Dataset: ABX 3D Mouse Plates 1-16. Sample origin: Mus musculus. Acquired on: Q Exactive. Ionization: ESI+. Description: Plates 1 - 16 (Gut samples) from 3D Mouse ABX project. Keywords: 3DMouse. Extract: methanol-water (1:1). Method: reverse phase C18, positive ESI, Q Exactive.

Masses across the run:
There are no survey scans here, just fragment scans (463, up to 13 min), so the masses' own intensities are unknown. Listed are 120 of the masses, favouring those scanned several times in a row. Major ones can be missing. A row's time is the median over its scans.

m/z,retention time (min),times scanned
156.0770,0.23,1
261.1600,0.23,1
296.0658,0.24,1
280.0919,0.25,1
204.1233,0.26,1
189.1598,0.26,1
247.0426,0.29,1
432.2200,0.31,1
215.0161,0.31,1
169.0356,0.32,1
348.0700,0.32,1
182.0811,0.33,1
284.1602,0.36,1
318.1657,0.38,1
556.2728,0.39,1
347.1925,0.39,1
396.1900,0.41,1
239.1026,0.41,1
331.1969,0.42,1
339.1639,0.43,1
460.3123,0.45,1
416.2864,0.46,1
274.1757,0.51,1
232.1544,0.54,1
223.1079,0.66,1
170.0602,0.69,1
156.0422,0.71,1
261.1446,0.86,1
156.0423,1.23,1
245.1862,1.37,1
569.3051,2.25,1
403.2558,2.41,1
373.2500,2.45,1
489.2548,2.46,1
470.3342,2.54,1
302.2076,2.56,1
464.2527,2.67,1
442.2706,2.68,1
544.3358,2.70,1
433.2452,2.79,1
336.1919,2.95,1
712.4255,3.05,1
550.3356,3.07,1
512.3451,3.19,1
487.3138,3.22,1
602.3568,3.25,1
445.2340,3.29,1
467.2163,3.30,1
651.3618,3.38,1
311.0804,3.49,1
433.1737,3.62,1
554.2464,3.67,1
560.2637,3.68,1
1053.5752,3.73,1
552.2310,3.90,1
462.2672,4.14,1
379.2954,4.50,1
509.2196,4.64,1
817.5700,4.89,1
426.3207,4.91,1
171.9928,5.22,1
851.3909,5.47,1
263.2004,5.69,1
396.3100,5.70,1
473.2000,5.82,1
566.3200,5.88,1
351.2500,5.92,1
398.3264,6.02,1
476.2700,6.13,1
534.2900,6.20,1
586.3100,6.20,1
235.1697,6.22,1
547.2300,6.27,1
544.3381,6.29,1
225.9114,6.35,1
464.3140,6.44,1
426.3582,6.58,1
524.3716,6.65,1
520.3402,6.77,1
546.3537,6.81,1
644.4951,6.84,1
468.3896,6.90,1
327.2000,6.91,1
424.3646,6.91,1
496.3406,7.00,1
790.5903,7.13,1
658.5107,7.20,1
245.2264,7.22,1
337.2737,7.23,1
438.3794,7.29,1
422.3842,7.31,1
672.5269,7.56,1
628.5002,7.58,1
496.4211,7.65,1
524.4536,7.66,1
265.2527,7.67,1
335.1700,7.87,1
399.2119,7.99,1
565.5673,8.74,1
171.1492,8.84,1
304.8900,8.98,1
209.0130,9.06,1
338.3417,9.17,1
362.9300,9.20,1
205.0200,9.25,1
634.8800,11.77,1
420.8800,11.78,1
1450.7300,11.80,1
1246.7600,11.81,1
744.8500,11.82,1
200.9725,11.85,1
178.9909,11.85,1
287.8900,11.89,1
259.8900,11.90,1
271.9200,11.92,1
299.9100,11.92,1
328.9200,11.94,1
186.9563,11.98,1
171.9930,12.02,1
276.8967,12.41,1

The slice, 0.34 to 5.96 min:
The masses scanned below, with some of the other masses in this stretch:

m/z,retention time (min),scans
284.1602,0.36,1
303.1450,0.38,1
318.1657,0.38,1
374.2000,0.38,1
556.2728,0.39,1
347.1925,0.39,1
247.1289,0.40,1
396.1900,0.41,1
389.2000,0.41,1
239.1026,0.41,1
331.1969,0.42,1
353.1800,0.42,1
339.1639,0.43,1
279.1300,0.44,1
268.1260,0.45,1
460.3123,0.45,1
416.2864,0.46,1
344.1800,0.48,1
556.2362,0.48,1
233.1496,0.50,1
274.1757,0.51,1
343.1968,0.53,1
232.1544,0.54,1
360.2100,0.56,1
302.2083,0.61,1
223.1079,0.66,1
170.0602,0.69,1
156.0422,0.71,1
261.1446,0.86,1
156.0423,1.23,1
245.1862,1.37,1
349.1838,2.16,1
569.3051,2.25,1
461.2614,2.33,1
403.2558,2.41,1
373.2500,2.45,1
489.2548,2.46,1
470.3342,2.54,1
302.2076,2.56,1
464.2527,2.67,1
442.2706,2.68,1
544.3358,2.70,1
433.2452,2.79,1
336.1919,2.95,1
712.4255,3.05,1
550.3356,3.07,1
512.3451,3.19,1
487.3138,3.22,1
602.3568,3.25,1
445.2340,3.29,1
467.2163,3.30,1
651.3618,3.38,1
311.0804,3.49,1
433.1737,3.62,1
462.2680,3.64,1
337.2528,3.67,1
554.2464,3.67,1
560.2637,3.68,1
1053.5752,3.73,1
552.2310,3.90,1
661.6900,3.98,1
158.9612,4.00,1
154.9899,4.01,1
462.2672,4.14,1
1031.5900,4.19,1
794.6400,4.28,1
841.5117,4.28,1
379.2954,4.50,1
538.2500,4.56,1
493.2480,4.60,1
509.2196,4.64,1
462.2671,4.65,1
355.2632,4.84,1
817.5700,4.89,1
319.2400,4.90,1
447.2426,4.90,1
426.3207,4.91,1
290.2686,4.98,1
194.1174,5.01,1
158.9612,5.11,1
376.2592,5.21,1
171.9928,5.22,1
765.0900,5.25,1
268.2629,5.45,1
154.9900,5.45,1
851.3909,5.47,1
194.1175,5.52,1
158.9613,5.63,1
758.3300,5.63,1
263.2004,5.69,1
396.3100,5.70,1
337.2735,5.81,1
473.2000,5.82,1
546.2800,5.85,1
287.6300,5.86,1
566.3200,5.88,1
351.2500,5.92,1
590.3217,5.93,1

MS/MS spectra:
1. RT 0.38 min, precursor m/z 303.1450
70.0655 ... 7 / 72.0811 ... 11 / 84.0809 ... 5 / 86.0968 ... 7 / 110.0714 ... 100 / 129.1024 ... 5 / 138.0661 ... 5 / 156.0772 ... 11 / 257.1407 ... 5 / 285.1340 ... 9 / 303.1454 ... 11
[M+H]+ of C15H18N4O3; a weak lead is Histidinyl-Phenylalanine, NC(Cc1cnc[nH]1)C(=O)NC(Cc1ccccc1)C(=O)O or something close to it. Estimated probability 0.52. Likely class: Carboxylic acids and derivatives.
Possible structures for C15H18N4O3 [M+H]+ (probability):
  Histidinyl-Phenylalanine, NC(Cc1cnc[nH]1)C(=O)NC(Cc1ccccc1)C(=O)O (0.34)
  Phe-his, NC(Cc1ccccc1)C(=O)NC(Cc1cnc[nH]1)C(=O)O (0.05)
  none of these (0.61)
Peak assignments:
  70.0655 C4H8N+
  72.0811 C4H10N+
  84.0809 C5H10N+
  86.0968 C5H12N+
  110.0714 C5H8N3+
  129.1024 C6H13N2O+
  138.0661 C6H8N3O+
  156.0772 C6H10N3O2+
  257.1407 C14H17N4O+
  285.1340 C15H17N4O2+
  303.1454 C15H19N4O3+ (precursor)

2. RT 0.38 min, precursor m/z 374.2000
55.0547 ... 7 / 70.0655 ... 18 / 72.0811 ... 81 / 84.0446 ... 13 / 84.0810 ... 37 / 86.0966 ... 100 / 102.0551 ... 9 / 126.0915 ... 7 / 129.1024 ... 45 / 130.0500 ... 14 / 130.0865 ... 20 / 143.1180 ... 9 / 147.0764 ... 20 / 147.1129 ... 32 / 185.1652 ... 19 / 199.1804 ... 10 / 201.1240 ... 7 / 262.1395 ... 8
Low-mass fragments fit 147.1129 C6H15N2O2+, 147.0764 C5H11N2O3+, 143.1180 C7H15N2O+, 130.0865 C6H12NO2+, 130.0500 C5H8NO3+, 129.1024 C6H13N2O+, 126.0915 C7H12NO+, 102.0551 C4H8NO2+, 86.0966 C5H12N+, 84.0810 C5H10N+, 84.0446 C4H6NO+, 72.0811 C4H10N+, 70.0655 C4H8N+, 55.0547 C4H7+. Commonly read as 86.0966 (leucine or isoleucine immonium), 84.0810 (lysine or pipecolate immonium), 70.0655 (proline immonium), though other structures fit.

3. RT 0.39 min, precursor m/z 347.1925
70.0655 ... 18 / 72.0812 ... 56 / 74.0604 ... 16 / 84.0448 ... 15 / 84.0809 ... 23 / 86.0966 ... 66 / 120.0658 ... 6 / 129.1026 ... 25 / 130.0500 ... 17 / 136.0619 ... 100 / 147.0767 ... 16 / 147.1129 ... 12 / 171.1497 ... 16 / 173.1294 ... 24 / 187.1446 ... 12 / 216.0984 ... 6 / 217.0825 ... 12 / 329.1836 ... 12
Composition C14H27N4O6+; not identified further. Estimated probability 0.96.
Peak assignments:
  70.0655 C4H8N+
  72.0812 C4H10N+
  74.0604 C3H8NO+
  84.0448 C4H6NO+
  84.0809 C5H10N+
  86.0966 C5H12N+
  120.0658 C4H10NO3+
  129.1026 C6H13N2O+
  130.0500 C5H8NO3+
  147.0767 C5H11N2O3+
  147.1129 C6H15N2O2+
  171.1497 C9H19N2O+
  173.1294 C8H17N2O2+
  187.1446 C9H19N2O2+
  216.0984 C8H14N3O4+
  217.0825 C8H13N2O5+
  329.1836 C14H25N4O5+

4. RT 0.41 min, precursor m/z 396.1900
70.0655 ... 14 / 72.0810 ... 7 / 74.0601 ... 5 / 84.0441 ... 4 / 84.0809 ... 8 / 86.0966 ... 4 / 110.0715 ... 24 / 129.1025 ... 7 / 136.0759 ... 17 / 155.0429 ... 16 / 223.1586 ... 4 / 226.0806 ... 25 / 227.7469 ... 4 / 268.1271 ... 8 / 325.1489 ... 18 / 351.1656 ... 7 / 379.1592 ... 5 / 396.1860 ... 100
Low-mass fragments fit 136.0759 C8H10NO+, 129.1025 C6H13N2O+, 110.0715 C5H8N3+, 86.0966 C5H12N+, 84.0809 C5H10N+, 84.0441 C4H6NO+, 74.0601 C3H8NO+, 72.0810 C4H10N+, 70.0655 C4H8N+. Commonly read as 136.0759 (tyrosine immonium), 110.0715 (histidine immonium), 84.0809 (lysine or pipecolate immonium), though other structures fit.

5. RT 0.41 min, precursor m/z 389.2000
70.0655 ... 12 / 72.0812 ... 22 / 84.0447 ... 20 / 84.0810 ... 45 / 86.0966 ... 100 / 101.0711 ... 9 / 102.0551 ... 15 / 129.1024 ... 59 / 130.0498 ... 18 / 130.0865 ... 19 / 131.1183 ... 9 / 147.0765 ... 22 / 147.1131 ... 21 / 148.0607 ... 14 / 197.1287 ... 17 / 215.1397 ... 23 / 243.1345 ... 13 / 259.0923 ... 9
Low-mass fragments fit 148.0607 C5H10NO4+, 147.1131 C6H15N2O2+, 147.0765 C5H11N2O3+, 131.1183 C6H15N2O+, 130.0865 C6H12NO2+, 130.0498 C5H8NO3+, 129.1024 C6H13N2O+, 102.0551 C4H8NO2+, 101.0711 C4H9N2O+, 86.0966 C5H12N+, 84.0810 C5H10N+, 84.0447 C4H6NO+, 72.0812 C4H10N+, 70.0655 C4H8N+. Commonly read as 86.0966 (leucine or isoleucine immonium), 84.0810 (lysine or pipecolate immonium), 84.0447 (glutamate or glutamine fragment), though other structures fit.

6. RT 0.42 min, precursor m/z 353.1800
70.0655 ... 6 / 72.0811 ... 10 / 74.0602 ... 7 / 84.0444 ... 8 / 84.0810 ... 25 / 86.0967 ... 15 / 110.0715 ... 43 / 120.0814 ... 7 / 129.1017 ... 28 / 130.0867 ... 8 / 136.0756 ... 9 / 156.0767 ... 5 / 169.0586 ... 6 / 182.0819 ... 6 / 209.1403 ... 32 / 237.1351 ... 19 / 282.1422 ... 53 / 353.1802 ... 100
Likely formula C14H26N4O5 ([M+Na]+, ion C14H26N4NaO5+). Estimated probability 0.86.
Peak assignments:
  70.0655 C4H8N+
  72.0811 C4H10N+
  74.0602 C3H8NO+
  84.0444 C4H6NO+
  84.0810 C5H10N+
  86.0967 C5H12N+
  110.0715 C5H8N3+
  120.0814 C8H10N+
  129.1017 C6H13N2O+
  130.0867 C6H12NO2+
  136.0756 C8H10NO+
  156.0767 C6H10N3O2+
  169.0586 C5H10N2NaO3+
  182.0819 C9H12NO3+
  209.1403 C10H17N4O+
  237.1351 C11H17N4O2+
  282.1422 C11H21N3NaO4+
  353.1802 C14H26N4NaO5+ (precursor)

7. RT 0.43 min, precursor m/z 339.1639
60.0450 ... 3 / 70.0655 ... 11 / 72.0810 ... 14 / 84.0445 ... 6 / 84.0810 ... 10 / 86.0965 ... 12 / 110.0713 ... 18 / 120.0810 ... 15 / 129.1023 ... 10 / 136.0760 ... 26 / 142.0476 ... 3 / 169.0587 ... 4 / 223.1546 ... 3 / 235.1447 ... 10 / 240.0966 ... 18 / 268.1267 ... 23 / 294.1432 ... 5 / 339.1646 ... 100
Likely formula C13H24N4O5 ([M+Na]+, ion C13H24N4NaO5+). This scan alone may not settle the call. Estimated probability 0.92.
Peak assignments:
  60.0450 C2H6NO+
  70.0655 C4H8N+
  72.0810 C4H10N+
  84.0445 C4H6NO+
  84.0810 C5H10N+
  86.0965 C5H12N+
  110.0713 C5H8N3+
  120.0810 C8H10N+
  129.1023 C6H13N2O+
  136.0760 C8H10NO+
  142.0476 C4H9NNaO3+
  169.0587 C5H10N2NaO3+
  240.0966 C8H15N3NaO4+
  268.1267 C10H19N3NaO4+
  294.1432 C12H21N3NaO4+
  339.1646 C13H24N4NaO5+ (precursor)

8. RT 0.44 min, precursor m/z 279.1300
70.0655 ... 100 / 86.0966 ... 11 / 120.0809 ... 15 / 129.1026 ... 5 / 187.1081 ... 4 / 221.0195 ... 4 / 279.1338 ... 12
Candidate ion formulas, none certain: C9H19N4O6+, score 0.79. The first would be C9H18N4O6 as [M+H]+. If C9H19N4O6+: assigned ions: 187.1081 C8H15N2O3+, 129.1026 C6H13N2O+, 120.0809 C8H10N+, 86.0966 C5H12N+, 70.0655 C4H8N+.

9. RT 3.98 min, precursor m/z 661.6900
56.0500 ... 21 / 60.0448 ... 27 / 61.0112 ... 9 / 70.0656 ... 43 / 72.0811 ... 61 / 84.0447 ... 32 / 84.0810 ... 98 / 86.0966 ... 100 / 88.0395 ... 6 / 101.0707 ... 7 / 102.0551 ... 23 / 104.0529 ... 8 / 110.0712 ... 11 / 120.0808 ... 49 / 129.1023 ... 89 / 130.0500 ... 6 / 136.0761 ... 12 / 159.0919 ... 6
Low-mass fragments fit 159.0919 C10H11N2+, 136.0761 C8H10NO+, 130.0500 C5H8NO3+, 129.1023 C6H13N2O+, 120.0808 C8H10N+, 110.0712 C5H8N3+, 102.0551 C4H8NO2+, 101.0707 C4H9N2O+, 88.0395 C3H6NO2+, 86.0966 C5H12N+, 84.0810 C5H10N+, 84.0447 C4H6NO+, 72.0811 C4H10N+, 70.0656 C4H8N+, 60.0448 C2H6NO+, 56.0500 C3H6N+. Commonly read as 120.0808 (phenylalanine immonium), 86.0966 (leucine or isoleucine immonium), 84.0810 (lysine or pipecolate immonium), though other structures fit.

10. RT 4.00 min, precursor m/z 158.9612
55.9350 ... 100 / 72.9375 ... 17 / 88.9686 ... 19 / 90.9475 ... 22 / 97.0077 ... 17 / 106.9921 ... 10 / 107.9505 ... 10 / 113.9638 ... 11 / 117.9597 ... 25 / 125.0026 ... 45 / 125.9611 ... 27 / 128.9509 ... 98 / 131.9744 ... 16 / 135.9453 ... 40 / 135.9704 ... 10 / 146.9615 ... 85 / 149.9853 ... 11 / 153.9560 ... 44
Reads as inorganic or metal-containing ion. Estimated probability 0.80.

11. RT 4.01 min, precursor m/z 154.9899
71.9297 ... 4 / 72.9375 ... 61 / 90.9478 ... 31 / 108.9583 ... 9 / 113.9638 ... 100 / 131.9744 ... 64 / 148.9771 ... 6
Reads as inorganic or metal-containing ion. Estimated probability 0.80.

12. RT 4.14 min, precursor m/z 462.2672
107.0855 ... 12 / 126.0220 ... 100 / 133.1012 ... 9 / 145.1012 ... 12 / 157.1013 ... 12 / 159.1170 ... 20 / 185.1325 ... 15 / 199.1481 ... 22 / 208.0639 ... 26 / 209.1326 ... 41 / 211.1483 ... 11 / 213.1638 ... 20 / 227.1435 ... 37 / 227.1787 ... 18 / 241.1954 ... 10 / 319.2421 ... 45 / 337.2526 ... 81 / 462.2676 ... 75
Best ion formula, uncertain: C26H40NO4S+. Possibly formed in the source. Estimated probability 0.64.
Peak assignments:
  107.0855 C8H11+
  126.0220 C2H8NO3S+
  133.1012 C10H13+
  145.1012 C11H13+
  157.1013 C12H13+
  159.1170 C12H15+
  185.1325 C14H17+
  199.1481 C15H19+
  208.0639 C7H14NO4S+
  209.1326 C16H17+
  211.1483 C16H19+
  213.1638 C16H21+
  227.1435 C16H19O+
  227.1787 C17H23+
  241.1954 C18H25+
  319.2421 C24H31+
  337.2526 C24H33O+
  462.2676 C26H40NO4S+ (precursor)

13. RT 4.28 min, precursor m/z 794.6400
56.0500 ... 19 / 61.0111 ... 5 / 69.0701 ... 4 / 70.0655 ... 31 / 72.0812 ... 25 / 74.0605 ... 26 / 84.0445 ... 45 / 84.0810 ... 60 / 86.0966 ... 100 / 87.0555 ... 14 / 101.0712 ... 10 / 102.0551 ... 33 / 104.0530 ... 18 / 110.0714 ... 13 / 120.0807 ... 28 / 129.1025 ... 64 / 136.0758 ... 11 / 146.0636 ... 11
Low-mass fragments fit 136.0758 C8H10NO+, 129.1025 C6H13N2O+, 120.0807 C8H10N+, 110.0714 C5H8N3+, 102.0551 C4H8NO2+, 101.0712 C4H9N2O+, 87.0555 C3H7N2O+, 86.0966 C5H12N+, 84.0810 C5H10N+, 84.0445 C4H6NO+, 74.0605 C3H8NO+, 72.0812 C4H10N+, 70.0655 C4H8N+, 56.0500 C3H6N+. Commonly read as 120.0807 (phenylalanine immonium), 86.0966 (leucine or isoleucine immonium), 84.0810 (lysine or pipecolate immonium), though other structures fit.

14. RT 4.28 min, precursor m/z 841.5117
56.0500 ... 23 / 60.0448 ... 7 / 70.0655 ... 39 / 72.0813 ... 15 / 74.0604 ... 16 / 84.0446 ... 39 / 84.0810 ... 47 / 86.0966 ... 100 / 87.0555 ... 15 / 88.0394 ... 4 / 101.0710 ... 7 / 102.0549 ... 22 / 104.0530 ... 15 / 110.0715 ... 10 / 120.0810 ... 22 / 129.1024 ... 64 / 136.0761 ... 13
Low-mass fragments fit 136.0761 C8H10NO+, 129.1024 C6H13N2O+, 120.0810 C8H10N+, 110.0715 C5H8N3+, 102.0549 C4H8NO2+, 101.0710 C4H9N2O+, 87.0555 C3H7N2O+, 86.0966 C5H12N+, 84.0810 C5H10N+, 84.0446 C4H6NO+, 74.0604 C3H8NO+, 72.0813 C4H10N+, 70.0655 C4H8N+, 60.0448 C2H6NO+, 56.0500 C3H6N+. Commonly read as 120.0810 (phenylalanine immonium), 86.0966 (leucine or isoleucine immonium), 84.0810 (lysine or pipecolate immonium), though other structures fit.

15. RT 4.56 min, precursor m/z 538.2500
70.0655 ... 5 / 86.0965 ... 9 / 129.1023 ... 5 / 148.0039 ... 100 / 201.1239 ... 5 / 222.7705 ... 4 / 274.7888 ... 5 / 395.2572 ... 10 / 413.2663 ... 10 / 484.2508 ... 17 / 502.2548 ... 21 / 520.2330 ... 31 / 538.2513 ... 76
Low-mass fragments fit 86.0965 C5H12N+, 70.0655 C4H8N+.

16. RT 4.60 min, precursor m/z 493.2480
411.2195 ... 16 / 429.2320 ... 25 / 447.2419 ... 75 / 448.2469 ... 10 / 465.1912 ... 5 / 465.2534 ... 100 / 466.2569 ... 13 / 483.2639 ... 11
Mass differences fit CO to 465.2534, CH2O2 to 447.2419, CH2O2 + H2O to 429.2320.

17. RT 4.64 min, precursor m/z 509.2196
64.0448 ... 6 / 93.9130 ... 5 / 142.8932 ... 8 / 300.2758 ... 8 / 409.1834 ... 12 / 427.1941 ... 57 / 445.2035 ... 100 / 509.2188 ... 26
Mass differences fit CH2O2 + H2O to 445.2035. Candidate ion formulas, none certain: C26H37O8S+, score 0.22; C20H38NaO13+, score 0.14.

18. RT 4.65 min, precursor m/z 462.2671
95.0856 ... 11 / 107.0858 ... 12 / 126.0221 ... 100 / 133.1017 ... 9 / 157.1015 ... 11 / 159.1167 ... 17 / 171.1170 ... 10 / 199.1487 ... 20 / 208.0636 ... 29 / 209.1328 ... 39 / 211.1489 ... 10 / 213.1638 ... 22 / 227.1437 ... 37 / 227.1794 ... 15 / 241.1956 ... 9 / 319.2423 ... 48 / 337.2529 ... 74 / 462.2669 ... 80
Best ion formula, uncertain: C26H40NO4S+. Estimated probability 0.64.
Peak assignments:
  95.0856 C7H11+
  107.0858 C8H11+
  126.0221 C2H8NO3S+
  133.1017 C10H13+
  157.1015 C12H13+
  159.1167 C12H15+
  171.1170 C13H15+
  199.1487 C15H19+
  208.0636 C7H14NO4S+
  209.1328 C16H17+
  211.1489 C16H19+
  213.1638 C16H21+
  227.1437 C16H19O+
  227.1794 C17H23+
  241.1956 C18H25+
  319.2423 C24H31+
  337.2529 C24H33O+
  462.2669 C26H40NO4S+ (precursor)

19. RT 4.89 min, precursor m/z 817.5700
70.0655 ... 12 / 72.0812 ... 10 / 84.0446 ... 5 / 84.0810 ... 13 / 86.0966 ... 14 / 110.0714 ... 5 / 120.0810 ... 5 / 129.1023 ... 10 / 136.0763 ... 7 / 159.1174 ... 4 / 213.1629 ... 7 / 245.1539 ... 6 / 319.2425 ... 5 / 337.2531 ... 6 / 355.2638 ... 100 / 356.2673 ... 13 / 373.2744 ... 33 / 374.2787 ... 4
Low-mass fragments fit 136.0763 C8H10NO+, 129.1023 C6H13N2O+, 120.0810 C8H10N+, 110.0714 C5H8N3+, 86.0966 C5H12N+, 84.0810 C5H10N+, 72.0812 C4H10N+, 70.0655 C4H8N+.

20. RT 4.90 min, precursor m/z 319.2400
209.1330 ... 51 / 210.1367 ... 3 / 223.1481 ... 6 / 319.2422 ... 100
Candidate ion formulas, none certain: C22H32Na+, score 0.09.

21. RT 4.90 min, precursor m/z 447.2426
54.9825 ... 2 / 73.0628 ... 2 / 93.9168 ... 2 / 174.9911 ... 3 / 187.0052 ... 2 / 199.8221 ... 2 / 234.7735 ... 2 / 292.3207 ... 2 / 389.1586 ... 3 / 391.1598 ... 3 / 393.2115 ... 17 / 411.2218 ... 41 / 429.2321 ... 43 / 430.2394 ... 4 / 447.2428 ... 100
Best ion formula, uncertain: C28H32FN2O2+. This scan alone may not settle the call.

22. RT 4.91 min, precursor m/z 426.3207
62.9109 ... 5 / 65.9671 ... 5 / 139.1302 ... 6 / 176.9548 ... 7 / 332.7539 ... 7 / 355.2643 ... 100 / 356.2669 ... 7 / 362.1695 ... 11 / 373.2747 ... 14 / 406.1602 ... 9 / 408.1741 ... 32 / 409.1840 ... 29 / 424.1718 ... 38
Tentatively Muricholic acid, CC(CCC(=O)O)C1CCC2C3C(O)C(O)C4CC(O)CCC4(C)C3CCC12C (C24H40O5, [M+NH4]+). Estimated probability 0.67. Likely class: Steroids and steroid derivatives. This scan alone may not settle the call.
Possible structures for C24H40O5 [M+NH4]+ (probability):
  Muricholic acid, CC(CCC(=O)O)C1CCC2C3C(O)C(O)C4CC(O)CCC4(C)C3CCC12C (0.67)
  CC(CCC(=O)O)C1CCC2C3C(O)CC4CC(O)CCC4(C)C3C(O)CC12C (0.04)
  none of these (0.29)
Peak assignments:
  355.2643 C24H35O2+
  373.2747 C24H37O3+

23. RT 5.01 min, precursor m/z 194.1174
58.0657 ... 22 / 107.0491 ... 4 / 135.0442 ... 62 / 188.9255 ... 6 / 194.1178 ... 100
Tentatively (4-carboxyphenyl)methyl-trimethylazanium, C[N+](C)(C)Cc1ccc(C(=O)O)cc1 (C11H16NO2, [M]+). Estimated probability 0.57.
Possible structures for C11H16NO2 [M]+ (probability):
  (4-carboxyphenyl)methyl-trimethylazanium, C[N+](C)(C)Cc1ccc(C(=O)O)cc1 (0.57)
  (3-carboxyphenyl)methyl-trimethylazanium, C[N+](C)(C)Cc1cccc(C(=O)O)c1 (0.06)
  none of these (0.37)
Peak assignments:
  58.0657 C3H8N+
  107.0491 C7H7O+
  135.0442 C8H7O2+
  194.1178 C11H16NO2+ (precursor)

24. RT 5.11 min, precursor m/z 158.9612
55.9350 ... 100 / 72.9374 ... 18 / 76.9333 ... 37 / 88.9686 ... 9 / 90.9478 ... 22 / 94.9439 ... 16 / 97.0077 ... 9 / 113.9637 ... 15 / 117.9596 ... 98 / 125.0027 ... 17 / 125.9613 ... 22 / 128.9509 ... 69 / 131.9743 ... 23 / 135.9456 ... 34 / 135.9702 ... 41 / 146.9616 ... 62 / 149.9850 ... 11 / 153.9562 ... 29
Reads as inorganic or metal-containing ion. Estimated probability 0.80.

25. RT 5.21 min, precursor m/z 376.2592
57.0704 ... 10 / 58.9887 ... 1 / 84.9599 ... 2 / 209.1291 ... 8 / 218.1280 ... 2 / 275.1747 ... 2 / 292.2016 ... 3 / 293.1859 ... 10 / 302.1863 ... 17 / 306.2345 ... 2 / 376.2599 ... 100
Likely CC(C)(C)C(=O)Nc1cc(NC(=O)C(C)(C)C)cc(NC(=O)C(C)(C)C)c1 (C21H33N3O3, [M+H]+). Estimated probability 0.75.
Possible structures for C21H33N3O3 [M+H]+ (probability):
  CC(C)(C)C(=O)Nc1cc(NC(=O)C(C)(C)C)cc(NC(=O)C(C)(C)C)c1 (0.75)
  none of these (0.25)
Peak assignments:
  57.0704 C4H9+
  209.1291 C11H17N2O2+
  275.1747 C16H23N2O2+
  292.2016 C16H26N3O2+
  293.1859 C16H25N2O3+
  302.1863 C17H24N3O2+
  376.2599 C21H34N3O3+ (precursor)

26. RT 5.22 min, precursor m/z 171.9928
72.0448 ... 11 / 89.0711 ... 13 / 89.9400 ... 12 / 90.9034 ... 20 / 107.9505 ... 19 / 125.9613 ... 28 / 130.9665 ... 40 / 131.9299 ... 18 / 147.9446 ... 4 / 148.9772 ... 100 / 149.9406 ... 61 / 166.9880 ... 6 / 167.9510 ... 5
Reads as inorganic or metal-containing ion. Estimated probability 0.80.

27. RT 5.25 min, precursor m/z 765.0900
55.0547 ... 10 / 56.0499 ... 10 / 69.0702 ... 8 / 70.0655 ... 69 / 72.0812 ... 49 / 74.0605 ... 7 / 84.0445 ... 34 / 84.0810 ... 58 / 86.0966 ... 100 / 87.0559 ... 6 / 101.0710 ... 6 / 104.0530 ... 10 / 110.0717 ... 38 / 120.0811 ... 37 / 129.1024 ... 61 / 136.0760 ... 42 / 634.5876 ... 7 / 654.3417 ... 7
Low-mass fragments fit 136.0760 C8H10NO+, 129.1024 C6H13N2O+, 120.0811 C8H10N+, 110.0717 C5H8N3+, 101.0710 C4H9N2O+, 87.0559 C3H7N2O+, 86.0966 C5H12N+, 84.0810 C5H10N+, 84.0445 C4H6NO+, 74.0605 C3H8NO+, 72.0812 C4H10N+, 70.0655 C4H8N+, 69.0702 C5H9+, 56.0499 C3H6N+, 55.0547 C4H7+. Commonly read as 136.0760 (tyrosine immonium), 120.0811 (phenylalanine immonium), 110.0717 (histidine immonium), though other structures fit.

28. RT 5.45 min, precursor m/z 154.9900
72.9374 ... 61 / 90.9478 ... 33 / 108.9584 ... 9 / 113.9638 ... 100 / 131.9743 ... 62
Reads as inorganic or metal-containing ion. Estimated probability 0.80.

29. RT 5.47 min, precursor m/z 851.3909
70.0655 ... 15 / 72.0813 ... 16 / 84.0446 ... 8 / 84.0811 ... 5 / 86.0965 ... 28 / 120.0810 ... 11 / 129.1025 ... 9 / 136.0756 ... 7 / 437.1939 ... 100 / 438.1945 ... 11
Low-mass fragments fit 136.0756 C8H10NO+, 129.1025 C6H13N2O+, 120.0810 C8H10N+, 86.0965 C5H12N+, 84.0446 C4H6NO+, 72.0813 C4H10N+, 70.0655 C4H8N+. Commonly read as 86.0965 (leucine or isoleucine immonium), 70.0655 (proline immonium), though other structures fit.

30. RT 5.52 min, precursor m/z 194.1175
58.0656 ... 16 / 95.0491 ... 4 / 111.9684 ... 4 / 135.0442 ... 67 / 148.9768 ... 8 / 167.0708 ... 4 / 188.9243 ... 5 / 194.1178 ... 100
Tentatively (4-carboxyphenyl)methyl-trimethylazanium, C[N+](C)(C)Cc1ccc(C(=O)O)cc1 (C11H16NO2, [M]+). This scan alone may not settle the call. Estimated probability 0.62.
Possible structures for C11H16NO2 [M]+ (probability):
  (4-carboxyphenyl)methyl-trimethylazanium, C[N+](C)(C)Cc1ccc(C(=O)O)cc1 (0.62)
  (3-carboxyphenyl)methyl-trimethylazanium, C[N+](C)(C)Cc1cccc(C(=O)O)c1 (0.03)
  none of these (0.35)
Peak assignments:
  58.0656 C3H8N+
  95.0491 C6H7O+
  135.0442 C8H7O2+
  194.1178 C11H16NO2+ (precursor)

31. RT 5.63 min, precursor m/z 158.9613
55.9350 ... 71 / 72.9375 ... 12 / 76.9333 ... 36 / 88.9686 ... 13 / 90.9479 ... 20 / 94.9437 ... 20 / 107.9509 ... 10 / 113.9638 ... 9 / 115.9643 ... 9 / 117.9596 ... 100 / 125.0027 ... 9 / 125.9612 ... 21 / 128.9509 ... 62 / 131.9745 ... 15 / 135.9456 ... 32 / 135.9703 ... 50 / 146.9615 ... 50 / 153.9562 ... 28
Reads as salt cluster ion. Estimated probability 0.80.

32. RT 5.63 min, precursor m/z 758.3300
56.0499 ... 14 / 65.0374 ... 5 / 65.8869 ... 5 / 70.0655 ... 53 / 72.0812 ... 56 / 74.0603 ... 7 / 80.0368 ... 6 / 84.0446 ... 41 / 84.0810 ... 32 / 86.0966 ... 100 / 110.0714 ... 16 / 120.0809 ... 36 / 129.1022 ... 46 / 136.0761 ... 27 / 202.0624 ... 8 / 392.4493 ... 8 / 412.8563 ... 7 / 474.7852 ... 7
Low-mass fragments fit 136.0761 C8H10NO+, 129.1022 C6H13N2O+, 120.0809 C8H10N+, 110.0714 C5H8N3+, 86.0966 C5H12N+, 84.0810 C5H10N+, 84.0446 C4H6NO+, 74.0603 C3H8NO+, 72.0812 C4H10N+, 70.0655 C4H8N+, 56.0499 C3H6N+. Commonly read as 136.0761 (tyrosine immonium), 120.0809 (phenylalanine immonium), 110.0714 (histidine immonium), though other structures fit.

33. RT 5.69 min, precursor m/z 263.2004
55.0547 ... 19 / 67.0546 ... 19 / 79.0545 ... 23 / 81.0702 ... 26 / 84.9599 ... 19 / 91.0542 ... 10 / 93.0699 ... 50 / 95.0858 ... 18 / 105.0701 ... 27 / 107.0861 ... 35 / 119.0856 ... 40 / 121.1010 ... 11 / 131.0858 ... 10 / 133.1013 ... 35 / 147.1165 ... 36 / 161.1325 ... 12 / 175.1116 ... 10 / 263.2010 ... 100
A weak lead: FA 17:3;O, C17H28O3, [M+H-H2O]+. Estimated probability 0.68.
Peak assignments:
  55.0547 C4H7+
  67.0546 C5H7+
  79.0545 C6H7+
  81.0702 C6H9+
  91.0542 C7H7+
  93.0699 C7H9+
  95.0858 C7H11+
  105.0701 C8H9+
  107.0861 C8H11+
  119.0856 C9H11+
  121.1010 C9H13+
  131.0858 C10H11+
  133.1013 C10H13+
  147.1165 C11H15+
  161.1325 C12H17+
  175.1116 C12H15O+
  263.2010 C17H27O2+ (precursor)

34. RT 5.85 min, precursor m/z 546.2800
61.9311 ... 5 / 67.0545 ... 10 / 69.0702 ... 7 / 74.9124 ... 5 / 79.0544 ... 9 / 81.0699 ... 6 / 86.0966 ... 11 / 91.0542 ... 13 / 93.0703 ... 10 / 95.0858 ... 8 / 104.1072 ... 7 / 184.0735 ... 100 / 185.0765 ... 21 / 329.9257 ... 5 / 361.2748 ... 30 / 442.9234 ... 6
A weak lead: LPS 20:4, C26H44NO9P, [M+H]+. Estimated probability 0.65.
Peak assignments:
  67.0545 C5H7+
  69.0702 C5H9+
  79.0544 C6H7+
  81.0699 C6H9+
  86.0966 C5H12N+
  91.0542 C7H7+
  93.0703 C7H9+
  95.0858 C7H11+
  104.1072 C5H14NO+
  184.0735 C5H15NO4P+
  361.2748 C23H37O3+

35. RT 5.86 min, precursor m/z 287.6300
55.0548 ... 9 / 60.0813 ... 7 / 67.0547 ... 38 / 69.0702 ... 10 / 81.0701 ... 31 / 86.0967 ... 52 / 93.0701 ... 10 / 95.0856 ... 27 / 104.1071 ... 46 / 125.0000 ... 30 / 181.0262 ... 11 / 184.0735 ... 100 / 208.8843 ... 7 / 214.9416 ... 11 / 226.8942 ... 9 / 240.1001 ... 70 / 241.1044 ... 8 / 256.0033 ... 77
Low-mass fragments fit 86.0967 C5H12N+, 81.0701 C6H9+, 69.0702 C5H9+, 67.0547 C5H7+, 60.0813 C3H10N+, 55.0548 C4H7+.

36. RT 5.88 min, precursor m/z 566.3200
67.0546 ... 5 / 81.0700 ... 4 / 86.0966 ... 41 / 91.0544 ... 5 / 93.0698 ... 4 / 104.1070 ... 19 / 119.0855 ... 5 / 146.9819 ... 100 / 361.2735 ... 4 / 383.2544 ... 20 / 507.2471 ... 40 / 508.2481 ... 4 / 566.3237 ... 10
Likely formula C28H50NO7P ([M+Na]+, ion C28H50NNaO7P+). Estimated probability 0.97. Likely class: Glycerophospholipids.
Peak assignments:
  67.0546 C5H7+
  81.0700 C6H9+
  86.0966 C5H12N+
  91.0544 C7H7+
  93.0698 C7H9+
  104.1070 C5H14NO+
  119.0855 C9H11+
  146.9819 C2H5NaO4P+
  361.2735 C23H37O3+
  507.2471 C25H41NaO7P+
  566.3237 C28H50NNaO7P+ (precursor)

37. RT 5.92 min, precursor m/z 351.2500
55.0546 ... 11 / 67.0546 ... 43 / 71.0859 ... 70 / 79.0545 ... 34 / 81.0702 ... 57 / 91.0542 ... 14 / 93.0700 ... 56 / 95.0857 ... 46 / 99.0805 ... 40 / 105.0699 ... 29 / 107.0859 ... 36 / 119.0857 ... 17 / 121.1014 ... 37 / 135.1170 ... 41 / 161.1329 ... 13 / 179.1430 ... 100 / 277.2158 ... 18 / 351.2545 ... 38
Probably MG 16:1, C19H36O4, as [M+Na]+. This ion alone may not settle the call. Estimated probability 0.76.
Peak assignments:
  55.0546 C4H7+
  67.0546 C5H7+
  71.0859 C5H11+
  79.0545 C6H7+
  81.0702 C6H9+
  91.0542 C7H7+
  93.0700 C7H9+
  95.0857 C7H11+
  99.0805 C6H11O+
  105.0699 C8H9+
  107.0859 C8H11+
  119.0857 C9H11+
  121.1014 C9H13+
  135.1170 C10H15+
  161.1329 C12H17+
  179.1430 C12H19O+
  277.2158 C18H29O2+
  351.2545 C19H36NaO4+ (precursor)

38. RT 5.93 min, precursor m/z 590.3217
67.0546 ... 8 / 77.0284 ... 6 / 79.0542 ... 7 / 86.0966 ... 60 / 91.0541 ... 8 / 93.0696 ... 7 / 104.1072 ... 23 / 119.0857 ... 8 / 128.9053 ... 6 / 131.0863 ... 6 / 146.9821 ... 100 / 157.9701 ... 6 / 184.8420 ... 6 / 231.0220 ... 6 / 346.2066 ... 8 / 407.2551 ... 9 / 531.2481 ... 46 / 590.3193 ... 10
A weak lead: LPC 22:6, C30H50NO7P, [M+Na]+. Estimated probability 0.59.
Peak assignments:
  67.0546 C5H7+
  79.0542 C6H7+
  86.0966 C5H12N+
  91.0541 C7H7+
  93.0696 C7H9+
  104.1072 C5H14NO+
  119.0857 C9H11+
  131.0863 C10H11+
  146.9821 C2H5NaO4P+
  531.2481 C27H41NaO7P+
  590.3193 C30H50NNaO7P+ (precursor)

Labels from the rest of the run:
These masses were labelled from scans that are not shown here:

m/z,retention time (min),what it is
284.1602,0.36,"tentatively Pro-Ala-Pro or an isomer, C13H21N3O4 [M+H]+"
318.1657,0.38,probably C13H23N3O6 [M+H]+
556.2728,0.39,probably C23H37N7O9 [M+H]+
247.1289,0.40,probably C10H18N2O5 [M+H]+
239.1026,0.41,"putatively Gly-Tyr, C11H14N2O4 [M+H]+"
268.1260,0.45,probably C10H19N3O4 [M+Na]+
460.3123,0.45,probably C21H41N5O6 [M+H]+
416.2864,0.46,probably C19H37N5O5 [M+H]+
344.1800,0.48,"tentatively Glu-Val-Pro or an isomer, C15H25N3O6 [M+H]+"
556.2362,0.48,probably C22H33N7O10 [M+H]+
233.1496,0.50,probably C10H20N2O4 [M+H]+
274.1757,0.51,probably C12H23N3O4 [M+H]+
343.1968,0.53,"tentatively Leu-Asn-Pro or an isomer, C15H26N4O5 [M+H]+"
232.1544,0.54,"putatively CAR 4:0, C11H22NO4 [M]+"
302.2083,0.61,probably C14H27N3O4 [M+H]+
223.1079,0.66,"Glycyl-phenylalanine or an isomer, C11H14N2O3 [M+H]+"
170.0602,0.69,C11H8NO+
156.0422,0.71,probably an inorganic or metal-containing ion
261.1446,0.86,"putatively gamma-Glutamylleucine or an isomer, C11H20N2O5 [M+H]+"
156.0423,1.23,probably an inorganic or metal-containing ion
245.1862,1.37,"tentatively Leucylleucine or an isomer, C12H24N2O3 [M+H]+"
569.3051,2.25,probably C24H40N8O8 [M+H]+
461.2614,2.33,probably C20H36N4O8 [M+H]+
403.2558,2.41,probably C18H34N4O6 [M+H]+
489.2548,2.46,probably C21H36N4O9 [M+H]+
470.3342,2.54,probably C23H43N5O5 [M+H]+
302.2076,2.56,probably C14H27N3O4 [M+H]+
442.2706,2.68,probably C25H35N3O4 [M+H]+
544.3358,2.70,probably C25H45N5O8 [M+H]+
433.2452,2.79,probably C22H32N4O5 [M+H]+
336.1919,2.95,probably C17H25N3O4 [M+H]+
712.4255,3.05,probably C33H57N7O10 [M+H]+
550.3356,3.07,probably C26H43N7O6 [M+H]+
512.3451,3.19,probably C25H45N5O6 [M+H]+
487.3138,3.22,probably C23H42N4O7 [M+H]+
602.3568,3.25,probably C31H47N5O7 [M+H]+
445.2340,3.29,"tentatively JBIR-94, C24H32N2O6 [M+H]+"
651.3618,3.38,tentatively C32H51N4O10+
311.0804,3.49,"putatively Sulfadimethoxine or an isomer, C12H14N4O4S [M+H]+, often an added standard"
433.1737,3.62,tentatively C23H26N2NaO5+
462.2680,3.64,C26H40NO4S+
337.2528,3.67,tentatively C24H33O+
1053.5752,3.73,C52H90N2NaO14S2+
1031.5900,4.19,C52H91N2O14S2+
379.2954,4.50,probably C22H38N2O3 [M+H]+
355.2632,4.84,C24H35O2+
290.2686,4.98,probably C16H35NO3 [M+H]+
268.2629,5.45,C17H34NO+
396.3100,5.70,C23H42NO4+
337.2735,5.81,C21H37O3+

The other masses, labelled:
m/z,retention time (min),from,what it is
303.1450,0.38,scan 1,"tentatively Histidinyl-Phenylalanine or an isomer, C15H18N4O3 [M+H]+"
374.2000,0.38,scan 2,unknown
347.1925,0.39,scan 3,C14H27N4O6+
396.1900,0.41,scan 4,unknown
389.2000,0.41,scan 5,unknown
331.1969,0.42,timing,probably [M+H]+ of the molecule that gives 353.1800 (C14H26N4O5)
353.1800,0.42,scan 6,probably C14H26N4O5 [M+Na]+
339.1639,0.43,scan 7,probably C13H24N4O5 [M+Na]+
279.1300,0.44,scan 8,unknown
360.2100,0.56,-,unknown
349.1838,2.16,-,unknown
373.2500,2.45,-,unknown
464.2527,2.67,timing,probably [M+Na]+ of the molecule that gives 442.2706 (C25H35N3O4)
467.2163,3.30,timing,probably [M+Na]+ of the molecule that gives 445.2340 (tentatively JBIR-94)
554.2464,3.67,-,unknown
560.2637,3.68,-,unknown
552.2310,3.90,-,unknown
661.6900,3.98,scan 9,unknown
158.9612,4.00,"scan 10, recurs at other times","probably an inorganic or metal-containing ion (perhaps background, or a peak's tail)"
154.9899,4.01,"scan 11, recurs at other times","probably an inorganic or metal-containing ion (perhaps background, or a peak's tail)"
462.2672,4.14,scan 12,tentatively C26H40NO4S+
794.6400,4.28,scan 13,unknown
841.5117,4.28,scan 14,unknown
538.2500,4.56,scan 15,unknown
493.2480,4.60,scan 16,unknown
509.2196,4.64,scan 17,unknown
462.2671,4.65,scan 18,tentatively C26H40NO4S+
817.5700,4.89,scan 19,unknown
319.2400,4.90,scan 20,unknown
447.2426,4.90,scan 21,tentatively C28H32FN2O2+
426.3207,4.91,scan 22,"tentatively Muricholic acid, C24H40O5 [M+NH4]+"
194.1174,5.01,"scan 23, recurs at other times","tentatively (4-carboxyphenyl)methyl-trimethylazanium, C11H16NO2 [M]+, usually a lab contaminant (perhaps background, or a peak's tail)"
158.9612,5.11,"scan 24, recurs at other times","probably an inorganic or metal-containing ion (perhaps background, or a peak's tail)"
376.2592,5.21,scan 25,"likely CC(C)(C)C(=O)Nc1cc(NC(=O)C(C)(C)C)cc(NC(=O)C(C)(C)C)c1, C21H33N3O3 [M+H]+, usually a lab contaminant"
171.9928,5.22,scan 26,probably an inorganic or metal-containing ion
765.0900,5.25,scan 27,unknown
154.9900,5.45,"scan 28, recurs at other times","probably an inorganic or metal-containing ion (perhaps background, or a peak's tail)"
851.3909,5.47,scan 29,unknown
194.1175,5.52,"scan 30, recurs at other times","tentatively (4-carboxyphenyl)methyl-trimethylazanium, C11H16NO2 [M]+, usually a lab contaminant (perhaps background, or a peak's tail)"
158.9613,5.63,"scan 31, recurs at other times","probably a salt cluster ion (perhaps background, or a peak's tail)"
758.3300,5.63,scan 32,unknown
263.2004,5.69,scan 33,"tentatively FA 17:3;O, C17H28O3 [M+H-H2O]+"
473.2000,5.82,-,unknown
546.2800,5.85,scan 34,"tentatively LPS 20:4, C26H44NO9P [M+H]+"
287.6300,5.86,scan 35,unknown
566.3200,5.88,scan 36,probably C28H50NO7P [M+Na]+
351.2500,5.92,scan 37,"likely MG 16:1, C19H36O4 [M+Na]+"
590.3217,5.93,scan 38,"tentatively LPC 22:6, C30H50NO7P [M+Na]+"

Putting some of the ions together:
- At 0.42 min, 2 masses probably come from one molecule, C14H26N4O5: 353.1800 [M+Na]+ and 331.1969 [M+H]+.
- At 2.68 min, 2 masses probably come from one molecule, C25H35N3O4: 442.2706 [M+H]+ and 464.2527 [M+Na]+.
- At 3.29 min, 2 masses probably come from one molecule, tentatively JBIR-94 (C24H32N2O6): 445.2340 [M+H]+ and 467.2163 [M+Na]+.